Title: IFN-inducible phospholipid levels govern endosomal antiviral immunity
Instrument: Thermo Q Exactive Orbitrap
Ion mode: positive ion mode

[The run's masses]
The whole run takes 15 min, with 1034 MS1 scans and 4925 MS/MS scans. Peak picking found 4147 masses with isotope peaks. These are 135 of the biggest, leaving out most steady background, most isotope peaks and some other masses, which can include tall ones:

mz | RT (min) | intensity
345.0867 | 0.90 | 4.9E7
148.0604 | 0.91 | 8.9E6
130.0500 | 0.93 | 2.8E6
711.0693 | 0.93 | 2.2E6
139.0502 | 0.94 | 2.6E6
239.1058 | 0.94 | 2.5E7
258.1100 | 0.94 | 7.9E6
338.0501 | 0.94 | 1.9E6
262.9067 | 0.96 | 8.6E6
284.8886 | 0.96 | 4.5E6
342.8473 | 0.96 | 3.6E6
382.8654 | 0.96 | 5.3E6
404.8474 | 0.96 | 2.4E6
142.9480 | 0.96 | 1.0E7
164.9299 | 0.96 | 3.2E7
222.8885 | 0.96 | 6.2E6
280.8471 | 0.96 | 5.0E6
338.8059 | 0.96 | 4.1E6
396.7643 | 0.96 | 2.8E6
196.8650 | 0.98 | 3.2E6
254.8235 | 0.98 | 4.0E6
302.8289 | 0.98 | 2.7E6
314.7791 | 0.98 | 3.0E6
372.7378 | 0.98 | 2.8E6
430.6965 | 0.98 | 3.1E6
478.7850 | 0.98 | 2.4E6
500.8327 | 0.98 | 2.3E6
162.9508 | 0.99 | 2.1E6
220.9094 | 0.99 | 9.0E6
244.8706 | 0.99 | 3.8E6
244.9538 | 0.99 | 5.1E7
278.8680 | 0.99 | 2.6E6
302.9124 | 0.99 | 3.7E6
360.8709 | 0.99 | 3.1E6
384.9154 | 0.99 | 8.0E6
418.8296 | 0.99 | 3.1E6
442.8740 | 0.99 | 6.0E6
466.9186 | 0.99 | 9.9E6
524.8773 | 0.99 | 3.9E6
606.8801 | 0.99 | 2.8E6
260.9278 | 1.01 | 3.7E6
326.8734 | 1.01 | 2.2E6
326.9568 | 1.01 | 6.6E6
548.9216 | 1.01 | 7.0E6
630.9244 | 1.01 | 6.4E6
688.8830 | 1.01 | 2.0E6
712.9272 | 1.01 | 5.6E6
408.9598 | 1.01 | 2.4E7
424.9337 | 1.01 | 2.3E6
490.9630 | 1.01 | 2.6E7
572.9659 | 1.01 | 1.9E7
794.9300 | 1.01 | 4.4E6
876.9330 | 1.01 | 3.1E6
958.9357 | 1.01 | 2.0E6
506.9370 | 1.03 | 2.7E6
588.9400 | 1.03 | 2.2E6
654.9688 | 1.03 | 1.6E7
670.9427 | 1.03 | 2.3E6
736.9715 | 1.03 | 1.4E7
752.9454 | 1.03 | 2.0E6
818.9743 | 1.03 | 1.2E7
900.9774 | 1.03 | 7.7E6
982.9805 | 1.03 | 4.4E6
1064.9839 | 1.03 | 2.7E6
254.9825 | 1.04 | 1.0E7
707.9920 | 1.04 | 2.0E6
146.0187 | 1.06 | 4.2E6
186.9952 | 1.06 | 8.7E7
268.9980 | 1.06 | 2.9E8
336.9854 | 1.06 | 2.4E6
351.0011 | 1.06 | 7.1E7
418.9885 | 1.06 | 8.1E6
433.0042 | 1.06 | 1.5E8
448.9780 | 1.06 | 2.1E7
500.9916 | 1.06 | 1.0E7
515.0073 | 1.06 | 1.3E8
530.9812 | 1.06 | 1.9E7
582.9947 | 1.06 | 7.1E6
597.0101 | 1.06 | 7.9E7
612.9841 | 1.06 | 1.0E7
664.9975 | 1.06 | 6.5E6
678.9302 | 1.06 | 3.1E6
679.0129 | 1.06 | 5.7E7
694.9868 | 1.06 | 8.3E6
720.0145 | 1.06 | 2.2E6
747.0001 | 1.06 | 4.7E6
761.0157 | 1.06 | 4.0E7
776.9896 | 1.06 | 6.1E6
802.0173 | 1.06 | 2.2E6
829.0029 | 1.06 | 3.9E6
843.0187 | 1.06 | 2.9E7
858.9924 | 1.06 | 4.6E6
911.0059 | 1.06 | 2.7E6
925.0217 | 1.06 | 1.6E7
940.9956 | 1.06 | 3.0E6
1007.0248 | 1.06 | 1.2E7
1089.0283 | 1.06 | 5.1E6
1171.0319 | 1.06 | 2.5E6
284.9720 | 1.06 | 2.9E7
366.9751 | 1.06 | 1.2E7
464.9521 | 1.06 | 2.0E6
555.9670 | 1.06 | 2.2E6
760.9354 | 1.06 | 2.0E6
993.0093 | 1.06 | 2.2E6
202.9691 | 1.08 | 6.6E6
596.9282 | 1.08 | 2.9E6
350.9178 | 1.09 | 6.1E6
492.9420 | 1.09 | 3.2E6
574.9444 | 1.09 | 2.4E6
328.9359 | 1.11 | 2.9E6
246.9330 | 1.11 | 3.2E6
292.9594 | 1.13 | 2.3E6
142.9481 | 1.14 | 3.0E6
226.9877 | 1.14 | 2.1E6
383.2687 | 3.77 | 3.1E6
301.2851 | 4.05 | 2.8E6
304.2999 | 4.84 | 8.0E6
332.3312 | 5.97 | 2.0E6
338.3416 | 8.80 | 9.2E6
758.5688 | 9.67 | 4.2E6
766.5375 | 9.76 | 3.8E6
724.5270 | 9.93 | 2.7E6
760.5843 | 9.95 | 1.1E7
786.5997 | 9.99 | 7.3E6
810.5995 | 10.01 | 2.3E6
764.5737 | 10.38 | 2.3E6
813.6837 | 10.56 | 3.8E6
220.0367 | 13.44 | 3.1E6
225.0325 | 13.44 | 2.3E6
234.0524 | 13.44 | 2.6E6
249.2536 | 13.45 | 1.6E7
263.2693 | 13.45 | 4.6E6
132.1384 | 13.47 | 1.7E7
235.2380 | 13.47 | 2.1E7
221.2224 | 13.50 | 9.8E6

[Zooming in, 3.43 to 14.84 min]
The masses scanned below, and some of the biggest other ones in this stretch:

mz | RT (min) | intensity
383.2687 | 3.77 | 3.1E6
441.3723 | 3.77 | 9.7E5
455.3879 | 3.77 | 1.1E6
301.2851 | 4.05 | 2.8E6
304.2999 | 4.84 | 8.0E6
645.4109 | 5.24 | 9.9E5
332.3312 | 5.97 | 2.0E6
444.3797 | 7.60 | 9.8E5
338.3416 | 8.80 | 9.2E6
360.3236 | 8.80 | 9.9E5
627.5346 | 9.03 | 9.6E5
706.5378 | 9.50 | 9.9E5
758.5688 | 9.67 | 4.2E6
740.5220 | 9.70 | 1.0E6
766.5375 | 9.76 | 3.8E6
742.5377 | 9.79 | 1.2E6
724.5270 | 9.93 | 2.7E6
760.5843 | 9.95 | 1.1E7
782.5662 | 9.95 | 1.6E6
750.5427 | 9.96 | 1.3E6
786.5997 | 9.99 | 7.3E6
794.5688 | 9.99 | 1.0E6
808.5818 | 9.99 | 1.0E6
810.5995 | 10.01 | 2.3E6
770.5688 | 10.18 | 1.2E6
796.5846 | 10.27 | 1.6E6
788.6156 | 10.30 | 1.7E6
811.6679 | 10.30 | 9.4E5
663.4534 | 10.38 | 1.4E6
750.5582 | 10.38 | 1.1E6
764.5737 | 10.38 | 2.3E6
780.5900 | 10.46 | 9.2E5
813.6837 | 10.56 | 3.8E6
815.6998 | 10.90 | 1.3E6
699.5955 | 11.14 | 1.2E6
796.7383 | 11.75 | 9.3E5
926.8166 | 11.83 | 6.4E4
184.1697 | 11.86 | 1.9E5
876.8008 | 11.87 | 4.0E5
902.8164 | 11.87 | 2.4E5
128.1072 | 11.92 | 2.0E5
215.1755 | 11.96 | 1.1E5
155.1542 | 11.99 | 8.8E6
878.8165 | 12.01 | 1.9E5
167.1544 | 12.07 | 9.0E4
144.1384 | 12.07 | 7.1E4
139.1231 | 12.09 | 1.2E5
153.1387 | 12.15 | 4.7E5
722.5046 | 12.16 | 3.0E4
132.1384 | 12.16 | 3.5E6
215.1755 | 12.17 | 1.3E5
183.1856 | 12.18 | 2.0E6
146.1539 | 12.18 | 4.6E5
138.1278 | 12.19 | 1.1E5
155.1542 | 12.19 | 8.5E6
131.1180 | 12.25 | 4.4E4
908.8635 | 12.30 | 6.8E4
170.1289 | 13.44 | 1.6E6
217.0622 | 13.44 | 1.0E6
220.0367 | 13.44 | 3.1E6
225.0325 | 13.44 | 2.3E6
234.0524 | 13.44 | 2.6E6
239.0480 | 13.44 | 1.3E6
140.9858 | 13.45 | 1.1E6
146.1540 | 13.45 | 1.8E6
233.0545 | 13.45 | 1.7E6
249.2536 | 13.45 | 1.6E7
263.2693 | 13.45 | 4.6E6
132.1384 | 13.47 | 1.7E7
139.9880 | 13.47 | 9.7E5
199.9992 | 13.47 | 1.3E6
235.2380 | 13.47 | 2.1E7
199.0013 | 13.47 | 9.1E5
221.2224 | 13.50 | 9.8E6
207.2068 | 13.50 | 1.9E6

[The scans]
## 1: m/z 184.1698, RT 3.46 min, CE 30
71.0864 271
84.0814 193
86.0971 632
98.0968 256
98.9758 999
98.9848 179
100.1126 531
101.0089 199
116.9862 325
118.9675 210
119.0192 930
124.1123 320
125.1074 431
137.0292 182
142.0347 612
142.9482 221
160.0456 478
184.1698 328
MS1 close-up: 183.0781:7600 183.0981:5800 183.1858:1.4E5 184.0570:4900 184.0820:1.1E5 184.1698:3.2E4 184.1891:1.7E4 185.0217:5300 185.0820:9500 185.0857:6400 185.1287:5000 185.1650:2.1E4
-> Best ion formula, uncertain: C11H22NO+. This spectrum alone may not be enough to confirm it. The spectrum may be mixed.

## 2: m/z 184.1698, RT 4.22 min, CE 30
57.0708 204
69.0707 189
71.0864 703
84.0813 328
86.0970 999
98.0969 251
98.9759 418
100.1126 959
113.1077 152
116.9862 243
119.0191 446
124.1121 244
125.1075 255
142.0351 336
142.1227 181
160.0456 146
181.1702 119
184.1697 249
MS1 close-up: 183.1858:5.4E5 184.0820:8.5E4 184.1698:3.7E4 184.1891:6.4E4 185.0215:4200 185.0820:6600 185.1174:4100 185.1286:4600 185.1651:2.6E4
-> Likely formula C11H21NO ([M+H]+, ion C11H22NO+). The spectrum may be mixed.
Peak formulas, by exact mass: 184.1697 = C11H22NO+ (precursor); 142.1227 = C8H16NO+; 124.1121 = C8H14N+; 100.1126 = C6H14N+; 98.0969 = C6H12N+; 86.0970 = C5H12N+; 84.0813 = C5H10N+; 71.0864 = C5H11+; 69.0707 = C5H9+; 57.0708 = C4H9+

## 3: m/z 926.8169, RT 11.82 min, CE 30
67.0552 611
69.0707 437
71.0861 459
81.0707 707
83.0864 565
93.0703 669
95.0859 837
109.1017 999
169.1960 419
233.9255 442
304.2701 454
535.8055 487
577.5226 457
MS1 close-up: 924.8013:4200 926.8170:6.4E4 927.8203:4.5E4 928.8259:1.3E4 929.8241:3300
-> Best ion formula, uncertain: C59H108NO6+.
Peak formulas, by exact mass: 577.5226 = C37H69O4+; 169.1960 = C12H25+; 109.1017 = C8H13+; 95.0859 = C7H11+; 93.0703 = C7H9+; 83.0864 = C6H11+; 81.0707 = C6H9+; 71.0861 = C5H11+; 69.0707 = C5H9+; 67.0552 = C5H7+

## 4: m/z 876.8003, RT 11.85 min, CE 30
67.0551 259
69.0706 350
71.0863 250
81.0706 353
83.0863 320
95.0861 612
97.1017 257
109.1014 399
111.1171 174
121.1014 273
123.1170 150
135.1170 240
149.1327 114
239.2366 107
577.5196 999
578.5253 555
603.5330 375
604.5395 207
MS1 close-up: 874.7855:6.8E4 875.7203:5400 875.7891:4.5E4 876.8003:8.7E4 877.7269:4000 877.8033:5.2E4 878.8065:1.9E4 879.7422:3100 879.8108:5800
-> Likely formula C55H102O6 ([M+NH4]+, ion C55H106NO6+). Class: Glycerolipids.
Peak formulas, by exact mass: 577.5196 = C37H69O4+; 149.1327 = C11H17+; 135.1170 = C10H15+; 123.1170 = C9H15+; 121.1014 = C9H13+; 111.1171 = C8H15+; 109.1014 = C8H13+; 97.1017 = C7H13+; 95.0861 = C7H11+; 83.0863 = C6H11+; 81.0706 = C6H9+; 71.0863 = C5H11+; 69.0706 = C5H9+; 67.0551 = C5H7+

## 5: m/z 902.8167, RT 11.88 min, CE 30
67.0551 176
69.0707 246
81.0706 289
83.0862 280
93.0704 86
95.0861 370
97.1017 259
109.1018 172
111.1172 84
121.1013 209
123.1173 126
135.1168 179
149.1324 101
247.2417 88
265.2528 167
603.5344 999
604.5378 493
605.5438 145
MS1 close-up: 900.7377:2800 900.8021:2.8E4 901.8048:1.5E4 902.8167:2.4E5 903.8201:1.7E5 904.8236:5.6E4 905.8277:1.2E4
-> Level 3: TG 54:3 | C57H104O6 | [M+NH4]+. Only the total of carbons and double bonds is known.
Peak formulas, by exact mass: 265.2528 = C18H33O+; 149.1324 = C11H17+; 135.1168 = C10H15+; 123.1173 = C9H15+; 121.1013 = C9H13+; 111.1172 = C8H15+; 109.1018 = C8H13+; 97.1017 = C7H13+; 95.0861 = C7H11+; 93.0704 = C7H9+; 83.0862 = C6H11+; 81.0706 = C6H9+; 69.0707 = C5H9+; 67.0551 = C5H7+

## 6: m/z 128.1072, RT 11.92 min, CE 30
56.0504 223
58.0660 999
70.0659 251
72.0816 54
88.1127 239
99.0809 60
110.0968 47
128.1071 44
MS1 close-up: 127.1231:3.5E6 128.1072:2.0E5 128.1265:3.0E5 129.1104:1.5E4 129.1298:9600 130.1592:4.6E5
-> Likely formula C7H13NO ([M+H]+, ion C7H14NO+). The spectrum may be mixed.
Peak formulas, by exact mass: 128.1071 = C7H14NO+ (precursor); 110.0968 = C7H12N+; 99.0809 = C6H11O+; 72.0816 = C4H10N+; 70.0659 = C4H8N+; 58.0660 = C3H8N+; 56.0504 = C3H6N+

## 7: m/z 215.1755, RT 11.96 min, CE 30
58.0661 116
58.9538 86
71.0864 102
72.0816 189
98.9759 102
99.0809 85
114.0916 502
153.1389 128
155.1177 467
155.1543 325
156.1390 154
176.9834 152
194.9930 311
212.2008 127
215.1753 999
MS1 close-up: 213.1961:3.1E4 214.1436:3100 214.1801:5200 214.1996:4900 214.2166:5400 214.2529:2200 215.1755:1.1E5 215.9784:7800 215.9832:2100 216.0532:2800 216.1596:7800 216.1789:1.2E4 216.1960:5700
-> Likely formula C11H22N2O2 ([M+H]+, ion C11H23N2O2+).
Peak formulas, by exact mass: 215.1753 = C11H23N2O2+ (precursor); 156.1390 = C9H18NO+; 155.1543 = C9H19N2+; 155.1177 = C8H15N2O+; 153.1389 = C9H17N2+; 114.0916 = C6H12NO+; 99.0809 = C6H11O+; 72.0816 = C4H10N+; 71.0864 = C5H11+; 58.0661 = C3H8N+
Candidates for C11H22N2O2 [M+H]+, with the chance of each: CC(=O)CC(C)NCCCCNC(C)=O (0.11); N-(4-acetamidobutyl)pentanamide, CCCCC(=O)NCCCCNC(C)=O (in silico) (0.06); something else (0.83)

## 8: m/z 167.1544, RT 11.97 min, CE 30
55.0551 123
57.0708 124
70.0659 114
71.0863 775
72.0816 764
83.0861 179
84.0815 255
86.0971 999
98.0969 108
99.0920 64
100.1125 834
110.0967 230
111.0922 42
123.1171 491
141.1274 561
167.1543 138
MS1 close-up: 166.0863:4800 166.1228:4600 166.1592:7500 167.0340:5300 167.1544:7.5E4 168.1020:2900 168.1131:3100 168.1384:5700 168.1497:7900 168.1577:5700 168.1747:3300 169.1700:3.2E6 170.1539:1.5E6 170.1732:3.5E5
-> The ion is C10H19N2+.
Peak formulas, by exact mass: 167.1543 = C10H19N2+ (precursor); 123.1171 = C9H15+; 111.0922 = C6H11N2+; 110.0967 = C7H12N+; 100.1125 = C6H14N+; 99.0920 = C5H11N2+; 98.0969 = C6H12N+; 86.0971 = C5H12N+; 84.0815 = C5H10N+; 83.0861 = C6H11+; 72.0816 = C4H10N+; 71.0863 = C5H11+; 70.0659 = C4H8N+; 57.0708 = C4H9+; 55.0551 = C4H7+

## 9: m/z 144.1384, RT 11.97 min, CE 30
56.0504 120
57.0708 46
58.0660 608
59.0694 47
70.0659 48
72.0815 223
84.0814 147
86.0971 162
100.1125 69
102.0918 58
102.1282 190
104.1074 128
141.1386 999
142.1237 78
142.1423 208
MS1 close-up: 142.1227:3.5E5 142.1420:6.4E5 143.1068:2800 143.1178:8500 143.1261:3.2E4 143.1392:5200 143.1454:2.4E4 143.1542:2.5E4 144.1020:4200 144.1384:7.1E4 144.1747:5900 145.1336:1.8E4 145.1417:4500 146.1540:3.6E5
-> Likely formula C8H17NO ([M+H]+, ion C8H18NO+).
Peak formulas, by exact mass: 104.1074 = C5H14NO+; 102.1282 = C6H16N+; 102.0918 = C5H12NO+; 100.1125 = C6H14N+; 86.0971 = C5H12N+; 84.0814 = C5H10N+; 72.0815 = C4H10N+; 70.0659 = C4H8N+; 58.0660 = C3H8N+; 57.0708 = C4H9+; 56.0504 = C3H6N+

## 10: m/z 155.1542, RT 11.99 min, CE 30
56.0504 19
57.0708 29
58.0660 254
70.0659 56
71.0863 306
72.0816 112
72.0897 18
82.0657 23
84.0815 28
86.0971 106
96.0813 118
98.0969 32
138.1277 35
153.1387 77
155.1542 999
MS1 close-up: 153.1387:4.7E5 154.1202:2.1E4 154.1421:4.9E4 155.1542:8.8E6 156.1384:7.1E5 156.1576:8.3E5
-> The ion is C9H19N2+.
Peak formulas, by exact mass: 155.1542 = C9H19N2+ (precursor); 138.1277 = C9H16N+; 98.0969 = C6H12N+; 96.0813 = C6H10N+; 86.0971 = C5H12N+; 84.0815 = C5H10N+; 82.0657 = C5H8N+; 72.0816 = C4H10N+; 71.0863 = C5H11+; 70.0659 = C4H8N+; 58.0660 = C3H8N+; 57.0708 = C4H9+; 56.0504 = C3H6N+

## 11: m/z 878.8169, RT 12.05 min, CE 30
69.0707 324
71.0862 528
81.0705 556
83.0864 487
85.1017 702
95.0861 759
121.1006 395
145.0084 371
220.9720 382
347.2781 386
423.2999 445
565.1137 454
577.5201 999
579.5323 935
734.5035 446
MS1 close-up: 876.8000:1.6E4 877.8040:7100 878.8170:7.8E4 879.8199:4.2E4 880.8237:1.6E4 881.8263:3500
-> Best ion formula, uncertain: C55H108NO6+.
Peak formulas, by exact mass: 577.5201 = C37H69O4+; 95.0861 = C7H11+; 85.1017 = C6H13+; 83.0864 = C6H11+; 81.0705 = C6H9+; 71.0862 = C5H11+; 69.0707 = C5H9+

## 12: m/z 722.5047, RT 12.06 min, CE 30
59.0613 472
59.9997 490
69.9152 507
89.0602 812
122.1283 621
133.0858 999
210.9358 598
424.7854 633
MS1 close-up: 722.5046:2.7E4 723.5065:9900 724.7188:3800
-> Best ion formula, uncertain: C37H72NO12+. Some main peaks are unassigned, so the spectrum may be mixed.

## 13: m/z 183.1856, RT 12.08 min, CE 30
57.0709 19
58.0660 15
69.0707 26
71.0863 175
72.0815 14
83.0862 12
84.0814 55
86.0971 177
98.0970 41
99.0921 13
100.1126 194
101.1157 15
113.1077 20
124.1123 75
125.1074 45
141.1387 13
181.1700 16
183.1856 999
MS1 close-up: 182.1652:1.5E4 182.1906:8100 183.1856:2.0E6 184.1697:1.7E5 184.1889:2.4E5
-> The ion is C11H23N2+.
Peak formulas, by exact mass: 183.1856 = C11H23N2+ (precursor); 141.1387 = C8H17N2+; 125.1074 = C7H13N2+; 124.1123 = C8H14N+; 113.1077 = C6H13N2+; 100.1126 = C6H14N+; 99.0921 = C5H11N2+; 98.0970 = C6H12N+; 86.0971 = C5H12N+; 84.0814 = C5H10N+; 83.0862 = C6H11+; 72.0815 = C4H10N+; 71.0863 = C5H11+; 69.0707 = C5H9+; 58.0660 = C3H8N+; 57.0709 = C4H9+

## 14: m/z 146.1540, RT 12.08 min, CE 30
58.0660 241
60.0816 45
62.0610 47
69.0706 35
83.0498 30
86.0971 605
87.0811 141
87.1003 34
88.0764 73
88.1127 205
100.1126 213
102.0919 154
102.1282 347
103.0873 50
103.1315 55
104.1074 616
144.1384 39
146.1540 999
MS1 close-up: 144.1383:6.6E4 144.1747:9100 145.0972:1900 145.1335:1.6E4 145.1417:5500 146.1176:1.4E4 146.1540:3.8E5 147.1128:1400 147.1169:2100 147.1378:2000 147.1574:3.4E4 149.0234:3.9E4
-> The ion is C8H20NO+. Class: Organonitrogen compounds.
Peak formulas, by exact mass: 146.1540 = C8H20NO+ (precursor); 104.1074 = C5H14NO+; 102.1282 = C6H16N+; 102.0919 = C5H12NO+; 100.1126 = C6H14N+; 88.1127 = C5H14N+; 88.0764 = C4H10NO+; 87.0811 = C5H11O+; 86.0971 = C5H12N+; 69.0706 = C5H9+; 62.0610 = C2H8NO+; 60.0816 = C3H10N+; 58.0660 = C3H8N+

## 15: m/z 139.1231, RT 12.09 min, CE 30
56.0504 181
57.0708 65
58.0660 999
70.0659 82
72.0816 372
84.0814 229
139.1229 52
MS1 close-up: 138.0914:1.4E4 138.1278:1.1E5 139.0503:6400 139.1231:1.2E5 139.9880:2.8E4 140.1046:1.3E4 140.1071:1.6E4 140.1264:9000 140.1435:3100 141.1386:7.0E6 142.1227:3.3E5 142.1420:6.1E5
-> The ion is C8H15N2+.
Peak formulas, by exact mass: 139.1229 = C8H15N2+ (precursor); 84.0814 = C5H10N+; 72.0816 = C4H10N+; 70.0659 = C4H8N+; 58.0660 = C3H8N+; 57.0708 = C4H9+; 56.0504 = C3H6N+

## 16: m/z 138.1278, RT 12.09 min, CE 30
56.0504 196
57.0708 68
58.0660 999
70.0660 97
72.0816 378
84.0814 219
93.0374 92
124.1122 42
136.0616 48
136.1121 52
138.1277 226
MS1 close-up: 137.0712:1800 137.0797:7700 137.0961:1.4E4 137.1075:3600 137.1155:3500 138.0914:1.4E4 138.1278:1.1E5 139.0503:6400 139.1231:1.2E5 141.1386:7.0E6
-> The ion is C9H16N+.
Peak formulas, by exact mass: 138.1277 = C9H16N+ (precursor); 124.1122 = C8H14N+; 84.0814 = C5H10N+; 72.0816 = C4H10N+; 70.0660 = C4H8N+; 58.0660 = C3H8N+; 57.0708 = C4H9+; 56.0504 = C3H6N+

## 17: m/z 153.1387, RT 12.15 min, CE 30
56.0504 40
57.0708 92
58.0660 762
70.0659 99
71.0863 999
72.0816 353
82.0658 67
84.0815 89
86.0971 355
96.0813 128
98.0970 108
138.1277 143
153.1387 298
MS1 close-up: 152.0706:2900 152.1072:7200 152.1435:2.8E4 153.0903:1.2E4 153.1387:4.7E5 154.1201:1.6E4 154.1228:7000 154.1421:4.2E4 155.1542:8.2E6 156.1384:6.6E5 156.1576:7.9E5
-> The ion is C9H17N2+.
Peak formulas, by exact mass: 153.1387 = C9H17N2+ (precursor); 98.0970 = C6H12N+; 96.0813 = C6H10N+; 86.0971 = C5H12N+; 84.0815 = C5H10N+; 82.0658 = C5H8N+; 72.0816 = C4H10N+; 71.0863 = C5H11+; 70.0659 = C4H8N+; 58.0660 = C3H8N+; 57.0708 = C4H9+; 56.0504 = C3H6N+

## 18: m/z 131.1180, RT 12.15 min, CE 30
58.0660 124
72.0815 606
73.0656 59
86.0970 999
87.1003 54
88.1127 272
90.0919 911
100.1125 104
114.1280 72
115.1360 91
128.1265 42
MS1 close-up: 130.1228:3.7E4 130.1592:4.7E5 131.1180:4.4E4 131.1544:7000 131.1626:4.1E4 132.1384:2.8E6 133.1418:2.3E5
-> The ion is C6H15N2O+. Class: Organonitrogen compounds.
Peak formulas, by exact mass: 90.0919 = C4H12NO+; 88.1127 = C5H14N+; 86.0970 = C5H12N+; 73.0656 = C4H9O+; 72.0815 = C4H10N+; 58.0660 = C3H8N+

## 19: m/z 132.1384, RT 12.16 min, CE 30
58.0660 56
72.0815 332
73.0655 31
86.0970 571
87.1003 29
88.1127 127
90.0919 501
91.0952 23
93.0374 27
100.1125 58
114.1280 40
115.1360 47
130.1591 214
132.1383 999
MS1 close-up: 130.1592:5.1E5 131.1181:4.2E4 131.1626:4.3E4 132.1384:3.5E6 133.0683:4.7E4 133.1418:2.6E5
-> The ion is C7H18NO+. Class: Organonitrogen compounds.
Peak formulas, by exact mass: 132.1383 = C7H18NO+ (precursor); 114.1280 = C7H16N+; 100.1125 = C6H14N+; 90.0919 = C4H12NO+; 88.1127 = C5H14N+; 86.0970 = C5H12N+; 73.0655 = C4H9O+; 72.0815 = C4H10N+; 58.0660 = C3H8N+

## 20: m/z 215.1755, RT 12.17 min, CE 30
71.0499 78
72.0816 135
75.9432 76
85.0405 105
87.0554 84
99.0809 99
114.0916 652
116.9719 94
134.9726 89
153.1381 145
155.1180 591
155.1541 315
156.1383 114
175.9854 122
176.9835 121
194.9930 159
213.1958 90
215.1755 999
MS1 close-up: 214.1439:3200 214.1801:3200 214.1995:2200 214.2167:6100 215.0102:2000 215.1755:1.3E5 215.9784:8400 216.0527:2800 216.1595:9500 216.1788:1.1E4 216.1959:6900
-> Likely formula C11H22N2O2 ([M+H]+, ion C11H23N2O2+).
Peak formulas, by exact mass: 215.1755 = C11H23N2O2+ (precursor); 156.1383 = C9H18NO+; 155.1541 = C9H19N2+; 155.1180 = C8H15N2O+; 114.0916 = C6H12NO+; 99.0809 = C6H11O+; 87.0554 = C3H7N2O+; 85.0405 = C3H5N2O+; 72.0816 = C4H10N+; 71.0499 = C4H7O+
Candidates for C11H22N2O2 [M+H]+, with the chance of each: CC(=O)CC(C)NCCCCNC(C)=O (0.11); N-(4-acetamidobutyl)pentanamide, CCCCC(=O)NCCCCNC(C)=O (in silico) (0.06); something else (0.83)

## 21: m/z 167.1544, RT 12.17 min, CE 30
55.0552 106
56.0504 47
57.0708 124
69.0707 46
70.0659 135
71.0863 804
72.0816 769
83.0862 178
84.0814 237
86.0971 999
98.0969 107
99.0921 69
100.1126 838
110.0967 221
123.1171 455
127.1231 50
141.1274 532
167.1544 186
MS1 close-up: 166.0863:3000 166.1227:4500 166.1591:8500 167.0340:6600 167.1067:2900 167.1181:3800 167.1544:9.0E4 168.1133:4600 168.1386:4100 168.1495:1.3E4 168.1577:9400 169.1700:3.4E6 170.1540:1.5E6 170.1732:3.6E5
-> The ion is C10H19N2+.
Peak formulas, by exact mass: 167.1544 = C10H19N2+ (precursor); 127.1231 = C7H15N2+; 123.1171 = C9H15+; 110.0967 = C7H12N+; 100.1126 = C6H14N+; 99.0921 = C5H11N2+; 98.0969 = C6H12N+; 86.0971 = C5H12N+; 84.0814 = C5H10N+; 83.0862 = C6H11+; 72.0816 = C4H10N+; 71.0863 = C5H11+; 70.0659 = C4H8N+; 69.0707 = C5H9+; 57.0708 = C4H9+; 56.0504 = C3H6N+; 55.0552 = C4H7+

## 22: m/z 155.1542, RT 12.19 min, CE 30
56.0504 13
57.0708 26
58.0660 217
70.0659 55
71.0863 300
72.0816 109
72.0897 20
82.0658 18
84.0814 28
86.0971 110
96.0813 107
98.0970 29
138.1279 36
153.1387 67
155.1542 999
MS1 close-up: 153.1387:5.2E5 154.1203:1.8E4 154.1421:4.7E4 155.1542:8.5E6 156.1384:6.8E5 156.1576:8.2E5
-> The ion is C9H19N2+.
Peak formulas, by exact mass: 155.1542 = C9H19N2+ (precursor); 138.1279 = C9H16N+; 98.0970 = C6H12N+; 96.0813 = C6H10N+; 86.0971 = C5H12N+; 84.0814 = C5H10N+; 82.0658 = C5H8N+; 72.0816 = C4H10N+; 71.0863 = C5H11+; 70.0659 = C4H8N+; 58.0660 = C3H8N+; 57.0708 = C4H9+; 56.0504 = C3H6N+

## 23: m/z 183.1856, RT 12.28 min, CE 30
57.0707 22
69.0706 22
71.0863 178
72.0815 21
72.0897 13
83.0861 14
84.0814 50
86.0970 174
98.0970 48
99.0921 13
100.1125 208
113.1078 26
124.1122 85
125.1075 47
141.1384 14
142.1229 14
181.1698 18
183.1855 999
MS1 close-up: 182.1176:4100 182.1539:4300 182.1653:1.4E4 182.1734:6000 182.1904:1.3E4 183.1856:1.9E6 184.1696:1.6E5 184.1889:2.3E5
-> The ion is C11H23N2+.
Peak formulas, by exact mass: 183.1855 = C11H23N2+ (precursor); 141.1384 = C8H17N2+; 125.1075 = C7H13N2+; 124.1122 = C8H14N+; 113.1078 = C6H13N2+; 100.1125 = C6H14N+; 99.0921 = C5H11N2+; 98.0970 = C6H12N+; 86.0970 = C5H12N+; 84.0814 = C5H10N+; 83.0861 = C6H11+; 72.0815 = C4H10N+; 71.0863 = C5H11+; 69.0706 = C5H9+; 57.0707 = C4H9+

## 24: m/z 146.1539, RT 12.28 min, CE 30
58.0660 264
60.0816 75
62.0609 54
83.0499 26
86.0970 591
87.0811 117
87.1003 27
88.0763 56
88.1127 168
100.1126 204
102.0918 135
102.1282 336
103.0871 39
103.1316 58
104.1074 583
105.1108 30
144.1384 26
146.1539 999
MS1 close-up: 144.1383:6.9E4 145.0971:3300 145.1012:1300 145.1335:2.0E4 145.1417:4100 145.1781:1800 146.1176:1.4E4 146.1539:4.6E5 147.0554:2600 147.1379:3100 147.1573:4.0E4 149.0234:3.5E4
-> The ion is C8H20NO+.
Peak formulas, by exact mass: 146.1539 = C8H20NO+ (precursor); 104.1074 = C5H14NO+; 102.1282 = C6H16N+; 102.0918 = C5H12NO+; 100.1126 = C6H14N+; 88.1127 = C5H14N+; 88.0763 = C4H10NO+; 87.0811 = C5H11O+; 86.0970 = C5H12N+; 62.0609 = C2H8NO+; 60.0816 = C3H10N+; 58.0660 = C3H8N+

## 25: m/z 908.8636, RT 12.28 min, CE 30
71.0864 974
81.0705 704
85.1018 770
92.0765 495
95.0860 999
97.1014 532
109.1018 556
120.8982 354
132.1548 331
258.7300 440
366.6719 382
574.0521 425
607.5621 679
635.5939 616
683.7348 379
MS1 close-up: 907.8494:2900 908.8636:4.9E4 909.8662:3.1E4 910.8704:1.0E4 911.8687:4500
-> The ion is C57H114NO6+.
Peak formulas, by exact mass: 109.1018 = C8H13+; 97.1014 = C7H13+; 95.0860 = C7H11+; 85.1018 = C6H13+; 81.0705 = C6H9+; 71.0864 = C5H11+

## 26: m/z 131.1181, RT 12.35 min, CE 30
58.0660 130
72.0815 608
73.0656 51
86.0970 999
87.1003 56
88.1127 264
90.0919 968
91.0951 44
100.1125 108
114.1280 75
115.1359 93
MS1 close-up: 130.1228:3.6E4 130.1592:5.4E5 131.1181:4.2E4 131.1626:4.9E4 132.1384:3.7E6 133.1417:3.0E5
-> Mass differences fit CH3NO to 86.0970. By mass alone: 100.1125 C6H14N+, 90.0919 C4H12NO+, 88.1127 C5H14N+, 86.0970 C5H12N+, 72.0815 C4H10N+. Commonly read as 86.0970 (leucine or isoleucine immonium), though other structures fit. No formula scored well. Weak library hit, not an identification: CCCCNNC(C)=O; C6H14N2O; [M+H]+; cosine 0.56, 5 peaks. The spectrum may be mixed.

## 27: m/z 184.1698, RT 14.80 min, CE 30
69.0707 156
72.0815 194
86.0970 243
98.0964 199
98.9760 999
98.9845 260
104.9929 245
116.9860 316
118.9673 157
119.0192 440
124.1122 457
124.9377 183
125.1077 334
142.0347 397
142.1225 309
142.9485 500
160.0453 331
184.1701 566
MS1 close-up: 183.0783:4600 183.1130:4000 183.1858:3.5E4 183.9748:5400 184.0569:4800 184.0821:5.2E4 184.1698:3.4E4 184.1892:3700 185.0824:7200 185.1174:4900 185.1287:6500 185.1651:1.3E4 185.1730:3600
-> Best ion formula, uncertain: C11H22NO+. Some main peaks are unassigned, so the spectrum may be mixed. The spectrum may be mixed.

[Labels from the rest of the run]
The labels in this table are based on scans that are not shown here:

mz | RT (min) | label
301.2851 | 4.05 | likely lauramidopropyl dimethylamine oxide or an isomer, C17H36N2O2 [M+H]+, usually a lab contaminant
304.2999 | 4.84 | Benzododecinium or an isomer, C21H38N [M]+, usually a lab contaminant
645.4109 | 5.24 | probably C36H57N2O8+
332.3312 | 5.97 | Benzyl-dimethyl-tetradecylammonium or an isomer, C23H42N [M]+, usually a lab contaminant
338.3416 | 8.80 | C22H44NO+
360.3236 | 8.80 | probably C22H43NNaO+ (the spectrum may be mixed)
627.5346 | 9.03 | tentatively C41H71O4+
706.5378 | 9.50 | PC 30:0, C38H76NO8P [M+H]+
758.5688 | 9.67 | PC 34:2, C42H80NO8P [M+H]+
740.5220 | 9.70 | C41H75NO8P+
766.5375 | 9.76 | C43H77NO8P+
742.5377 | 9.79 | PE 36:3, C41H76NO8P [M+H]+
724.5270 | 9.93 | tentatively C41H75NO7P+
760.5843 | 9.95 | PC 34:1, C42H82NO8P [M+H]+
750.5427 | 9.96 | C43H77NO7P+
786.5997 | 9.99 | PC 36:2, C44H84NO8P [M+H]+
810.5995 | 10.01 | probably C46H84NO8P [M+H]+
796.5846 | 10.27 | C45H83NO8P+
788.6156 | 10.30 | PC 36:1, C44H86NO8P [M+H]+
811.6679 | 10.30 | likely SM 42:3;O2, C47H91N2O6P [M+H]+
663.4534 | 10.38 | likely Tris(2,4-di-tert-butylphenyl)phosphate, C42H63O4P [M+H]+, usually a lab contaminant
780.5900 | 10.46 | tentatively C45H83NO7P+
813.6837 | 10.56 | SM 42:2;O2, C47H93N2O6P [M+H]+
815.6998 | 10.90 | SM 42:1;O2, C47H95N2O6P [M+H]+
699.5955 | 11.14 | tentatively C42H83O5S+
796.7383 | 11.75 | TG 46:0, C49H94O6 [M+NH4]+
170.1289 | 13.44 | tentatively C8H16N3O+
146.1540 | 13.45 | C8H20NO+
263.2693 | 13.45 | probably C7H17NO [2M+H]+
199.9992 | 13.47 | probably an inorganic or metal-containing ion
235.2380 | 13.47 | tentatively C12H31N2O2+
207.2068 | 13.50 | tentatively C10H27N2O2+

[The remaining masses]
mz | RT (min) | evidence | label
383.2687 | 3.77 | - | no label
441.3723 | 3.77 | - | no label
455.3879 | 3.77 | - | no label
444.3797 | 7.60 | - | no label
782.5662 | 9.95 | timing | probably [M+Na]+ of the molecule that gives 760.5843 (PC 34:1)
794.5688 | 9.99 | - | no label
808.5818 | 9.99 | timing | probably [M+Na]+ of the molecule that gives 786.5997 (PC 36:2)
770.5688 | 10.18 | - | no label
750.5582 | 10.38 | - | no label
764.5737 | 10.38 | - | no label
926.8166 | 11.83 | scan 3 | tentatively C59H108NO6+
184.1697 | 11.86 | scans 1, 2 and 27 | probably C11H21NO [M+H]+ (the spectrum may be mixed)
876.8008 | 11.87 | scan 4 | probably C55H102O6 [M+NH4]+
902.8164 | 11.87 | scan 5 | TG 54:3, C57H104O6 [M+NH4]+
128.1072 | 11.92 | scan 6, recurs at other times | probably C7H13NO [M+H]+ (the spectrum may be mixed) (perhaps background, or a peak's tail)
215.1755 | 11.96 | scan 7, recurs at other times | probably C11H22N2O2 [M+H]+ (perhaps background, or a peak's tail)
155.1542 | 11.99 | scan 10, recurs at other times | C9H19N2+ (perhaps background, or a peak's tail)
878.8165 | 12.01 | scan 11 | tentatively C55H108NO6+
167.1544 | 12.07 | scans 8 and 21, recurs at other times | C10H19N2+ (perhaps background, or a peak's tail)
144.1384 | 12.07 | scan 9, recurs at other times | probably C8H17NO [M+H]+ (perhaps background, or a peak's tail)
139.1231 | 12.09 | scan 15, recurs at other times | C8H15N2+ (perhaps background, or a peak's tail)
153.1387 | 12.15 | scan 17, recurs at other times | C9H17N2+ (perhaps background, or a peak's tail)
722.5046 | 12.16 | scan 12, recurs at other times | tentatively C37H72NO12+ (the spectrum may be mixed) (perhaps background, or a peak's tail)
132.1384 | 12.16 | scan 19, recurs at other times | C7H18NO+ (perhaps background, or a peak's tail)
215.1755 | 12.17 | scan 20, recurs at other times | probably C11H22N2O2 [M+H]+ (perhaps background, or a peak's tail)
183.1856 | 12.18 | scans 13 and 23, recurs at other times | C11H23N2+ (perhaps background, or a peak's tail)
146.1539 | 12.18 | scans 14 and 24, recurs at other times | C8H20NO+ (perhaps background, or a peak's tail)
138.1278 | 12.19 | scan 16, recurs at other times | C9H16N+ (perhaps background, or a peak's tail)
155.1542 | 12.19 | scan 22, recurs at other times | C9H19N2+ (perhaps background, or a peak's tail)
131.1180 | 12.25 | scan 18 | C6H15N2O+
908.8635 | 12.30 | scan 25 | C57H114NO6+
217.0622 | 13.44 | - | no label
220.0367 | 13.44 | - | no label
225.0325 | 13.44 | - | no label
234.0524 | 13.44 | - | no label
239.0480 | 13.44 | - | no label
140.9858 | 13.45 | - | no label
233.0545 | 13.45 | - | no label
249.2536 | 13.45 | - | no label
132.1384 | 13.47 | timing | probably [M+H]+ of the molecule that gives 263.2693 (C7H17NO)
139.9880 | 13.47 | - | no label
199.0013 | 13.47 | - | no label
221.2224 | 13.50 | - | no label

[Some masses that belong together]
- At 9.95 min, 2 masses probably come from one molecule, PC 34:1 (C42H82NO8P): 760.5843 [M+H]+ and 782.5662 [M+Na]+.
- At 9.99 min, 2 masses probably come from one molecule, PC 36:2 (C44H84NO8P): 786.5997 [M+H]+ and 808.5818 [M+Na]+.
- At 13.45 min, 2 masses probably come from one molecule, C7H17NO: 263.2693 [2M+H]+ and 132.1384 [M+H]+.